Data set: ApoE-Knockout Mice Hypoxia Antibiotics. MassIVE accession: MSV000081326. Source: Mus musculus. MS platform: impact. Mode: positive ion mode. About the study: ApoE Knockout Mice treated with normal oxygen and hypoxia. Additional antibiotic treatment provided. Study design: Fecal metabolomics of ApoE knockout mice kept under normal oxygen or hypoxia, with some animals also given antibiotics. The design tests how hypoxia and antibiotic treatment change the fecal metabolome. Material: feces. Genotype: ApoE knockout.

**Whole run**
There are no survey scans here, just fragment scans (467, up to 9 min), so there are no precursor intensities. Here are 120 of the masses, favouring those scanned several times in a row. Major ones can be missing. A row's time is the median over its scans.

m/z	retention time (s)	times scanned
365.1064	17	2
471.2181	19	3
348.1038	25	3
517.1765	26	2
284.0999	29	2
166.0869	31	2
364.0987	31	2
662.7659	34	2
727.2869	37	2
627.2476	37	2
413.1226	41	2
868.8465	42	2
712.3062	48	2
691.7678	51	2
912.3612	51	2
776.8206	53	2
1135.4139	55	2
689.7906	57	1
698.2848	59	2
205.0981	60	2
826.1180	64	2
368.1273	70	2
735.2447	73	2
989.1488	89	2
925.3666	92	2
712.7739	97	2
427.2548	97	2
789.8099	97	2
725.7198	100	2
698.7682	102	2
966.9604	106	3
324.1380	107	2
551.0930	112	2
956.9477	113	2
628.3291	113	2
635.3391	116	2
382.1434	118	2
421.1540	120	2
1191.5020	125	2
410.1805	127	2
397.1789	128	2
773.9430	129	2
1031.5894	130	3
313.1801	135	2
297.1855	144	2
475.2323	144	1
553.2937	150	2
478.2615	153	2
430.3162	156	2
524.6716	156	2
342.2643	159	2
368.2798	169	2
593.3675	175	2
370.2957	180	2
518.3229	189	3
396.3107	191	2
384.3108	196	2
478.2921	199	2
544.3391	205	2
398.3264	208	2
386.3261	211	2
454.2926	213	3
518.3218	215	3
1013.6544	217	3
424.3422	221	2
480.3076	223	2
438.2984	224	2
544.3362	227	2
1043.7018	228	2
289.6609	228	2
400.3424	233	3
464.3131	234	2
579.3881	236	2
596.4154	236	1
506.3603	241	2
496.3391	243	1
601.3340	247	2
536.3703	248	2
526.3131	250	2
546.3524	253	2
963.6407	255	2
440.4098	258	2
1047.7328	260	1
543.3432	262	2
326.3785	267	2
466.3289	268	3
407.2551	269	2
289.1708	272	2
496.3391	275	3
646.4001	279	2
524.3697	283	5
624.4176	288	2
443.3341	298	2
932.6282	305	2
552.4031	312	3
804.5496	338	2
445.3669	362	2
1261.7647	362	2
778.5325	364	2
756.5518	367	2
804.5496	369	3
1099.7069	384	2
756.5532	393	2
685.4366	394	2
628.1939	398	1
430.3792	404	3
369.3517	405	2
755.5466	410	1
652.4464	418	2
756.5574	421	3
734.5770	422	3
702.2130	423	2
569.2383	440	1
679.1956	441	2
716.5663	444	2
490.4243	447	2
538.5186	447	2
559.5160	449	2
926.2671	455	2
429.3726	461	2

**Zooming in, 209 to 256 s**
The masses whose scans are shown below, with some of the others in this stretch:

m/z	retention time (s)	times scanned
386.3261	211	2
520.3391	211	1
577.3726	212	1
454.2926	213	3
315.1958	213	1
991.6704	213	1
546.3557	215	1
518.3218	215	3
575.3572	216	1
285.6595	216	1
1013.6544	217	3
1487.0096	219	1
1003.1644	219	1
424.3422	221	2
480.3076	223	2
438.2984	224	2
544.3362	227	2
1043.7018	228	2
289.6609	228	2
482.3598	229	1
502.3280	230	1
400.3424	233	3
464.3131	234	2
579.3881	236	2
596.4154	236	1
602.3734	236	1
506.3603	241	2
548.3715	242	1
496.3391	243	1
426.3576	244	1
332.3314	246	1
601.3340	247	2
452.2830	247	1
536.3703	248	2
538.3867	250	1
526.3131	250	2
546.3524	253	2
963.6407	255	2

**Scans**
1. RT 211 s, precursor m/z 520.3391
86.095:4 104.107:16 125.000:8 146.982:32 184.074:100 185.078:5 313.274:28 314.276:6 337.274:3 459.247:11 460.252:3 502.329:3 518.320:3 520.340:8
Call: Tentatively the lipid LPC 18:2 (C26H50NO7P, [M+H]+). (p = 0.54).
Peaks:
  104.107 C5H14NO+
  125.000 C2H6O4P+
  313.274 C19H37O3+
  520.340 C26H51NO7P+ precursor

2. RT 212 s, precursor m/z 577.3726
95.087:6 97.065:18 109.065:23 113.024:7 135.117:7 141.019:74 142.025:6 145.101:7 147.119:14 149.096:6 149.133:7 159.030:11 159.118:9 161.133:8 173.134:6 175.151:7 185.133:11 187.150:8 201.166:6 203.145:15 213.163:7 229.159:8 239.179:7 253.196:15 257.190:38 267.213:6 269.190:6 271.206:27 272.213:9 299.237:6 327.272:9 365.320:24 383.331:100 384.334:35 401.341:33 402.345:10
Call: C33H53O8+; most likely C33H52O8 as [M+H]+. No structure assigned. (p = 0.86). Class: Steroids and steroid derivatives.
Peaks:
  95.087 C7H11+
  97.065 C6H9O+
  109.065 C7H9O+
  113.024 C5H5O3+
  135.117 C10H15+
  141.019 C6H5O4+
  145.101 C11H13+
  149.096 C10H13O+
  149.133 C11H17+
  159.030 C6H7O5+
  161.133 C12H17+
  185.133 C14H17+
  203.145 C14H19O+
  213.163 C16H21+
  229.159 C16H21O+
  239.179 C18H23+
  253.196 C19H25+
  257.190 C18H25O+
  267.213 C20H27+
  269.190 C19H25O+
  271.206 C19H27O+
  299.237 C21H31O+
  365.320 C27H41+
  383.331 C27H43O+
  401.341 C27H45O2+

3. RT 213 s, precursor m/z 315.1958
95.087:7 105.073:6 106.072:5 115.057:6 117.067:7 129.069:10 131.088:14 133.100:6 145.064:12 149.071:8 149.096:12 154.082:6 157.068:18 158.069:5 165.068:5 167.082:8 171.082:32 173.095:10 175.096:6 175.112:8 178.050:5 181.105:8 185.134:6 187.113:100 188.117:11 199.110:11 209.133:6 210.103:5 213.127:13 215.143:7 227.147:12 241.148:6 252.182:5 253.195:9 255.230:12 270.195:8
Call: Likely CC(C)c1ccc2c(c1)C(=O)CC1C(C)(C(=O)O)CCCC21C or a close isomer (C20H26O3, [M+H]+). (p = 0.76). Class: Prenol lipids.
Structure candidates for C20H26O3 [M+H]+, most likely first:
  CC(C)c1ccc2c(c1)C(=O)CC1C(C)(C(=O)O)CCCC21C 0.47
  none of these 0.53
Peaks:
  95.087 C7H11+
  129.069 C10H9+
  133.100 C10H13+
  145.064 C10H9O+
  149.096 C10H13O+
  171.082 C12H11O+
  173.095 C12H13O+
  175.112 C12H15O+
  185.134 C14H17+
  187.113 C13H15O+
  199.110 C14H15O+
  209.133 C16H17+
  213.127 C15H17O+
  215.143 C15H19O+
  253.195 C19H25+ (loss of CH2O3)

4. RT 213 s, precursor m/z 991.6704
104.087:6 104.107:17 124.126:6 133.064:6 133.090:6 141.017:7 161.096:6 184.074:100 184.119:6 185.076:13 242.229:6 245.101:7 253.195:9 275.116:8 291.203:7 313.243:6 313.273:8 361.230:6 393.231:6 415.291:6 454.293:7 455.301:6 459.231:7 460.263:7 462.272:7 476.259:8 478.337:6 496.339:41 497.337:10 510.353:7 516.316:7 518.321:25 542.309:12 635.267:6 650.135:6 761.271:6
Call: The ion is C48H101N2O14P2+. This scan alone may not settle the call. (p = 0.95).
Peaks:
  104.107 C5H14NO+
  133.064 C9H9O+
  141.017 C6H5O4+
  161.096 C11H13O+
  245.101 C11H17O6+
  313.273 C19H37O3+

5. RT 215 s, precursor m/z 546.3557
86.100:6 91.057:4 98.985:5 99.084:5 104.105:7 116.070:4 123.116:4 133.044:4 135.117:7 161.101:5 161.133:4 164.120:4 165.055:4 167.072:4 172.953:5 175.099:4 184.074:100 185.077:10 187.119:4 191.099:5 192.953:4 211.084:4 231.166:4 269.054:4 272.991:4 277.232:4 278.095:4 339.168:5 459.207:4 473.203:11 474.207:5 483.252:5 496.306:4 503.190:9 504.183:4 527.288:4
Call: Tentatively the lipid LPC 20:3 (C28H52NO7P, [M+H]+). (p = 0.56).
Peaks:
  98.985 H4O4P+
  135.117 C10H15+
  161.133 C12H17+
  192.953 C4H2O7P+

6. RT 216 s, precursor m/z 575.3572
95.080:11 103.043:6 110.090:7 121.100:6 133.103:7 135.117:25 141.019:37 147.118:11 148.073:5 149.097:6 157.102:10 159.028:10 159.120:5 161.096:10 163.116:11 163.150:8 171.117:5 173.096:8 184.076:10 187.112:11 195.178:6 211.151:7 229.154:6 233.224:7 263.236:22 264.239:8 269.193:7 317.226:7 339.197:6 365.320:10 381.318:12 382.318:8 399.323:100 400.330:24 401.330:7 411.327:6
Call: Ion formula probably C33H51O8+. (p = 0.77).
Peaks:
  121.100 C9H13+
  133.103 C10H13+
  135.117 C10H15+
  141.019 C6H5O4+
  147.118 C11H15+
  149.097 C10H13O+
  157.102 C12H13+
  159.028 C6H7O5+
  161.096 C11H13O+
  163.150 C12H19+
  171.117 C13H15+
  173.096 C12H13O+
  187.112 C13H15O+
  263.236 C18H31O+
  339.197 C22H27O3+
  365.320 C27H41+
  381.318 C27H41O+
  399.323 C27H43O2+
  411.327 C28H43O2+

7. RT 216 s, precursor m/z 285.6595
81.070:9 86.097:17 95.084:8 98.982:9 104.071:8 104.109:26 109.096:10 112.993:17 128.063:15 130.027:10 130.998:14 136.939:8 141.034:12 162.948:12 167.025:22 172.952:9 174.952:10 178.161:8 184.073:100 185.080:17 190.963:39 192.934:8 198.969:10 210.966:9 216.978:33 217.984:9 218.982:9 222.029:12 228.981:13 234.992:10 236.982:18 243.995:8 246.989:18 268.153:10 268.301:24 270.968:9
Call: Small ions: 81.070 C6H9+. No formula scored well. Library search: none.

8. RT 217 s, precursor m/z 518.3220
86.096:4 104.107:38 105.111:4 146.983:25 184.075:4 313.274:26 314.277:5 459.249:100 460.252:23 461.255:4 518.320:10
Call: [M+Na]+ of C24H50NO7P. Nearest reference: LPC 16:0; the fit is partial. Compound class: lysophosphatidylcholine.
Peaks:
  86.096 C5H12N+
  104.107 C5H14NO+
  146.983 C2H5NaO4P+
  313.274 C19H37O3+
  459.249 C21H41NaO7P+ (loss of C3H9N)
  518.320 C24H50NNaO7P+ precursor

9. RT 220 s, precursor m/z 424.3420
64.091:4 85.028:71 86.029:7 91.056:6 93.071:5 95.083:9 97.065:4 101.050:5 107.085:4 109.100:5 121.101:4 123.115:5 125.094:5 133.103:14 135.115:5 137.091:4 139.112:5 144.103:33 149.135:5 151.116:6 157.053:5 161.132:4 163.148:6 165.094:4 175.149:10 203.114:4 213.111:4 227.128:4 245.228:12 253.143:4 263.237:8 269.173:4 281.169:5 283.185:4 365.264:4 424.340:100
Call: Probably CAR 18:2, C25H46NO4, as [M]+. (p = 0.90).
Peaks:
  85.028 C4H5O2+
  91.056 C7H7+
  93.071 C7H9+
  97.065 C6H9O+
  107.085 C8H11+
  109.100 C8H13+
  121.101 C9H13+
  133.103 C10H13+
  139.112 C9H15O+
  144.103 C7H14NO2+
  161.132 C12H17+
  163.148 C12H19+
  175.149 C13H19+
  213.111 C11H17O4+
  227.128 C12H19O4+
  245.228 C18H29+
  253.143 C14H21O4+
  263.237 C18H31O+
  269.173 C15H25O4+
  424.340 C25H46NO4+ precursor

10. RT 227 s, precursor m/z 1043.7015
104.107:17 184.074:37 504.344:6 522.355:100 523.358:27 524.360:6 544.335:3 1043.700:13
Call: The ion is C52H105N2O14P2+. Much of the strong signal is not assigned to this ion.

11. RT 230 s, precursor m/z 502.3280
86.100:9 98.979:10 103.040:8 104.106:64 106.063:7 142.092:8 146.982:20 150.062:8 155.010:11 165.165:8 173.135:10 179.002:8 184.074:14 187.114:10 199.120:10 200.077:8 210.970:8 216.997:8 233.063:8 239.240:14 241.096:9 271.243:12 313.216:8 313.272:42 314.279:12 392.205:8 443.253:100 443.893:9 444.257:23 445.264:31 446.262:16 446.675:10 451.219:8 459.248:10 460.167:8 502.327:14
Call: Tentatively the lipid LPC O-16:1 (C24H50NO6P, [M+Na]+). (p = 0.61).
Peaks:
  103.040 C4H7O3+
  104.106 C5H14NO+
  106.063 C5H9NNa+
  146.982 C2H5NaO4P+
  165.165 C12H21+
  241.096 C10H19NaO3P+
  271.243 C20H31+
  313.272 C19H37O3+
  443.253 C21H41NaO6P+ (loss of C3H9N)
  446.262 C20H42NNaO6P+ (loss of C4H8)
  502.327 C24H50NNaO6P+ precursor

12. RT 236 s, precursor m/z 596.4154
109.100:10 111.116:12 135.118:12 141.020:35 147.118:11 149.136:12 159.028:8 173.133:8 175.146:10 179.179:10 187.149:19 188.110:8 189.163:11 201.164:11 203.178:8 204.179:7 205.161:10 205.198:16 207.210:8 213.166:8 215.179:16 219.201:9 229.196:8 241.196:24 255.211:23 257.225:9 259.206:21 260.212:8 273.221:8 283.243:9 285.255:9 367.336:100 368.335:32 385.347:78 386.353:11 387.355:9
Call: Ion formula probably C33H58NO8+. (p = 0.84). Class: Steroids and steroid derivatives.
Peaks:
  111.116 C8H15+
  135.118 C10H15+
  159.028 C6H7O5+
  173.133 C13H17+
  179.179 C13H23+
  187.149 C14H19+
  189.163 C14H21+
  201.164 C15H21+
  203.178 C15H23+
  207.210 C15H27+
  215.179 C16H23+
  229.196 C17H25+
  241.196 C18H25+
  255.211 C19H27+
  257.225 C19H29+
  259.206 C18H27O+
  273.221 C19H29O+
  283.243 C21H31+
  367.336 C27H43+
  385.347 C27H45O+

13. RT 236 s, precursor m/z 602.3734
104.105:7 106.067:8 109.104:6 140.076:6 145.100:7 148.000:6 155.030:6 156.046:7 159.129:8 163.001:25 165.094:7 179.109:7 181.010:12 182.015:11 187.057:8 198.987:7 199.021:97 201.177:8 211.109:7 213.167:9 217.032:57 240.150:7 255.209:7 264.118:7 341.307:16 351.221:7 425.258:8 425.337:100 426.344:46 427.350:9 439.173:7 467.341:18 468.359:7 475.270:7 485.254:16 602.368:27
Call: Ion formula probably C33H54NaO8+. The selected precursor is its M+1 isotope peak. (p = 0.67)

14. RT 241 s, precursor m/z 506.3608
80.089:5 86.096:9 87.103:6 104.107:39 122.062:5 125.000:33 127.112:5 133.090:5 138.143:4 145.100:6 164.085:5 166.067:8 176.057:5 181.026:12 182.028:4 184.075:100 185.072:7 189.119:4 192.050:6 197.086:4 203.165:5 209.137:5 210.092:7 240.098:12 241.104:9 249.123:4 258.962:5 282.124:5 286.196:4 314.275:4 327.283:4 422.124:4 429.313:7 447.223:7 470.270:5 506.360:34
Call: Probably LPC O-18:2, C26H52NO6P, as [M+H]+. (p = 0.88).
Peaks:
  86.096 C5H12N+
  104.107 C5H14NO+
  125.000 C2H6O4P+
  127.112 C8H15O+
  145.100 C11H13+
  181.026 C5H10O5P+
  203.165 C11H23O3+
  249.123 C11H22O4P+
  429.313 C24H46O4P+ (loss of C2H7NO2)
  506.360 C26H53NO6P+ precursor

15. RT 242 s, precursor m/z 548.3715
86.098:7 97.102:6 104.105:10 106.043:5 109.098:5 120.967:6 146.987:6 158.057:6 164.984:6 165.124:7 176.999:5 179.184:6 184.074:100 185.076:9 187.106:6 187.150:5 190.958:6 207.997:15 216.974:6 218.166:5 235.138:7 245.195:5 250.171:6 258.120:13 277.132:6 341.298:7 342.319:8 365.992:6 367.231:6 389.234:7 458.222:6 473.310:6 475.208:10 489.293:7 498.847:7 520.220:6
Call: Probably LPC 20:2, C28H54NO7P, as [M+H]+. This scan alone may not settle the call. (p = 0.71).
Peaks:
  97.102 C7H13+
  158.057 C3H13NO4P+
  184.074 C5H15NO4P+

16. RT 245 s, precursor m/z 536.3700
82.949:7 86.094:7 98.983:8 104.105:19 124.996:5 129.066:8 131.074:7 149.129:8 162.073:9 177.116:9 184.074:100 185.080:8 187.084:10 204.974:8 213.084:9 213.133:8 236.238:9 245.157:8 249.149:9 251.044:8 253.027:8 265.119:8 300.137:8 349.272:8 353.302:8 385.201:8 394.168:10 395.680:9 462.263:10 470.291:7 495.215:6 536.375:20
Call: Probably LPC 19:1, C27H54NO7P, as [M+H]+. (p = 0.76).
Peaks:
  98.983 H4O4P+
  184.074 C5H15NO4P+
  236.238 C16H30N+
  249.149 C15H21O3+
  265.119 C11H22O5P+
  353.302 C22H41O3+
  536.375 C27H55NO7P+ precursor

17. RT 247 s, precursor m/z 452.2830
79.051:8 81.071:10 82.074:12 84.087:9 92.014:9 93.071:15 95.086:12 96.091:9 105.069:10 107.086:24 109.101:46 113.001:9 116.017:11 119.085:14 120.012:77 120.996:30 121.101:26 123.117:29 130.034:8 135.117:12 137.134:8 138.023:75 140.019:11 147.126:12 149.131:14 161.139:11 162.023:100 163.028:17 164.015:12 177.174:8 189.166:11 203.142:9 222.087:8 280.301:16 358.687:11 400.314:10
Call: [M+H]+ of C25H41NO4S; best candidate, uncertain: CC(=O)NC(CS(=O)CC=C(C)CCC=C(C)CCC=C(C)CCC=C(C)C)C(=O)O. (p = 0.54).
Structure candidates for C25H41NO4S [M+H]+, most likely first:
  CC(=O)NC(CS(=O)CC=C(C)CCC=C(C)CCC=C(C)CCC=C(C)C)C(=O)O 0.54
  none of these 0.46
Peaks:
  81.071 C6H9+
  95.086 C7H11+
  105.069 C8H9+
  107.086 C8H11+
  109.101 C8H13+
  116.017 C4H6NOS+
  119.085 C9H11+
  120.012 C3H6NO2S+
  120.996 C3H5O3S+
  121.101 C9H13+
  123.117 C9H15+
  135.117 C10H15+
  138.023 C3H8NO3S+
  149.131 C11H17+
  162.023 C5H8NO3S+
  164.015 C8H6NOS+
  189.166 C11H25S+
  203.142 C14H19O+
  280.301 C19H38N+

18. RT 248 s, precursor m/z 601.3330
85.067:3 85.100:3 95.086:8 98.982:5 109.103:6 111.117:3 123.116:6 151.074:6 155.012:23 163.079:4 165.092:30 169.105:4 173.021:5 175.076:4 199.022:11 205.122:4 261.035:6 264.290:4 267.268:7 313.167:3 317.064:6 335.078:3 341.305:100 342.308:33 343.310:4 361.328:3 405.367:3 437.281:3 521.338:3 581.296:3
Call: Probably LPI 18:0, C27H53O12P, as [M+H]+. (p = 0.73).
Peaks:
  95.086 C7H11+
  123.116 C9H15+
  165.092 C10H13O2+
  173.021 C3H10O6P+
  175.076 C11H11O2+
  199.022 C8H7O6+
  267.268 C18H35O+
  341.305 C21H41O3+

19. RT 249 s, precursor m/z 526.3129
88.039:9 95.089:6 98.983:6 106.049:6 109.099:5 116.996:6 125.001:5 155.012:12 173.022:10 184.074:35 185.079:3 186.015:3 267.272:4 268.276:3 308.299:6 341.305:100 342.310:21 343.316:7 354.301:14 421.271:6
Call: Tentatively the lipid LPS 18:0 (C24H48NO9P, [M+H]+). (p = 0.56).
Peaks:
  88.039 C3H6NO2+
  98.983 H4O4P+
  106.049 C3H8NO3+
  125.001 C2H6O4P+
  173.022 C3H10O6P+
  341.305 C21H41O3+
  354.301 C21H40NO3+
  421.271 C21H42O6P+

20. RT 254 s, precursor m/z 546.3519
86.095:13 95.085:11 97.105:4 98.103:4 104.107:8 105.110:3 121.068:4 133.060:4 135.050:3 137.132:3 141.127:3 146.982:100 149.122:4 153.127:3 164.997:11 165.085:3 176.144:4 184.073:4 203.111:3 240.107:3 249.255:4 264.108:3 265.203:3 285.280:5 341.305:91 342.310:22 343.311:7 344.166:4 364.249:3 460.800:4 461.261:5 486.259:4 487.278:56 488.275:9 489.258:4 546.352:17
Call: Probably LPC 18:0, C26H54NO7P, as [M+Na]+. (p = 0.74).
Peaks:
  86.095 C5H12N+
  95.085 C7H11+
  104.107 C5H14NO+
  146.982 C2H5NaO4P+
  285.280 C18H37O2+
  341.305 C21H41O3+
  461.261 C21H43NaO7P+ (loss of C5H11N)
  487.278 C23H45NaO7P+ (loss of C3H9N)
  488.275 C22H44NNaO7P+ (loss of C4H10)
  546.352 C26H54NNaO7P+ precursor

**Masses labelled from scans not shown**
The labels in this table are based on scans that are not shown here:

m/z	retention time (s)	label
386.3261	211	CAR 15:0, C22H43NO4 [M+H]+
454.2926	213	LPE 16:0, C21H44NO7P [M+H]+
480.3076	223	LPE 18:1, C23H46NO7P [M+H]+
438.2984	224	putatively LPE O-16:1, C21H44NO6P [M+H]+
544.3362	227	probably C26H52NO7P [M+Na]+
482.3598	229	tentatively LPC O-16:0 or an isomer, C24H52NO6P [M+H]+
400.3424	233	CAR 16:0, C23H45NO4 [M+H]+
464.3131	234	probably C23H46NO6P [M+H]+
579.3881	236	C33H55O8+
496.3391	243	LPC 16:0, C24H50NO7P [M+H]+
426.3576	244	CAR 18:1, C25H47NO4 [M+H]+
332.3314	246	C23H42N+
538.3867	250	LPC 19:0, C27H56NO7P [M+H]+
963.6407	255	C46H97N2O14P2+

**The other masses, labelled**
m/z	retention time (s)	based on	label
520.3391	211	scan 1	tentatively LPC 18:2, C26H50NO7P [M+H]+
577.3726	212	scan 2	probably C33H52O8 [M+H]+
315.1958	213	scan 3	likely CC(C)c1ccc2c(c1)C(=O)CC1C(C)(C(=O)O)CCCC21C or an isomer, C20H26O3 [M+H]+
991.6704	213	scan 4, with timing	probably [2M+H]+ of the molecule that gives 518.3218 (tentatively LPC 16:0 or an isomer)
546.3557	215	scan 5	tentatively LPC 20:3, C28H52NO7P [M+H]+
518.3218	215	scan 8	tentatively LPC 16:0 or an isomer, C24H50NO7P [M+Na]+
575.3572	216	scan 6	tentatively C33H51O8+
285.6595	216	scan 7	unlabelled
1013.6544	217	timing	probably [2M+Na]+ of the molecule that gives 518.3218 (tentatively LPC 16:0 or an isomer)
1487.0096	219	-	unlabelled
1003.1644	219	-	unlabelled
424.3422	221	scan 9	likely CAR 18:2, C25H46NO4 [M]+
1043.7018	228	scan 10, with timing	probably [2M+H]+ of the molecule that gives 544.3362 (C26H52NO7P)
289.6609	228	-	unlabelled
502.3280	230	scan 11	tentatively LPC O-16:1, C24H50NO6P [M+Na]+
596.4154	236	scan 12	tentatively C33H58NO8+
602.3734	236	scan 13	perhaps an isotope peak of C33H54NaO8+
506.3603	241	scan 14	likely LPC O-18:2, C26H52NO6P [M+H]+
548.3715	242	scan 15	likely LPC 20:2, C28H54NO7P [M+H]+
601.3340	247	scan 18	likely LPI 18:0, C27H53O12P [M+H]+
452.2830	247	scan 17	tentatively CC(=O)NC(CS(=O)CC=C(C)CCC=C(C)CCC=C(C)CCC=C(C)C)C(=O)O, C25H41NO4S [M+H]+
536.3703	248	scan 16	likely LPC 19:1, C27H54NO7P [M+H]+
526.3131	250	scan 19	tentatively LPS 18:0, C24H48NO9P [M+H]+
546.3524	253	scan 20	likely LPC 18:0, C26H54NO7P [M+Na]+

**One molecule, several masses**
- At 215 s, 3 masses probably come from one molecule, tentatively LPC 16:0 or an isomer (C24H50NO7P): 518.3218 [M+Na]+, 991.6704 [2M+H]+ and 1013.6544 [2M+Na]+.
- At 227 s, 2 masses probably come from one molecule, C26H52NO7P: 544.3362 [M+Na]+ and 1043.7018 [2M+H]+.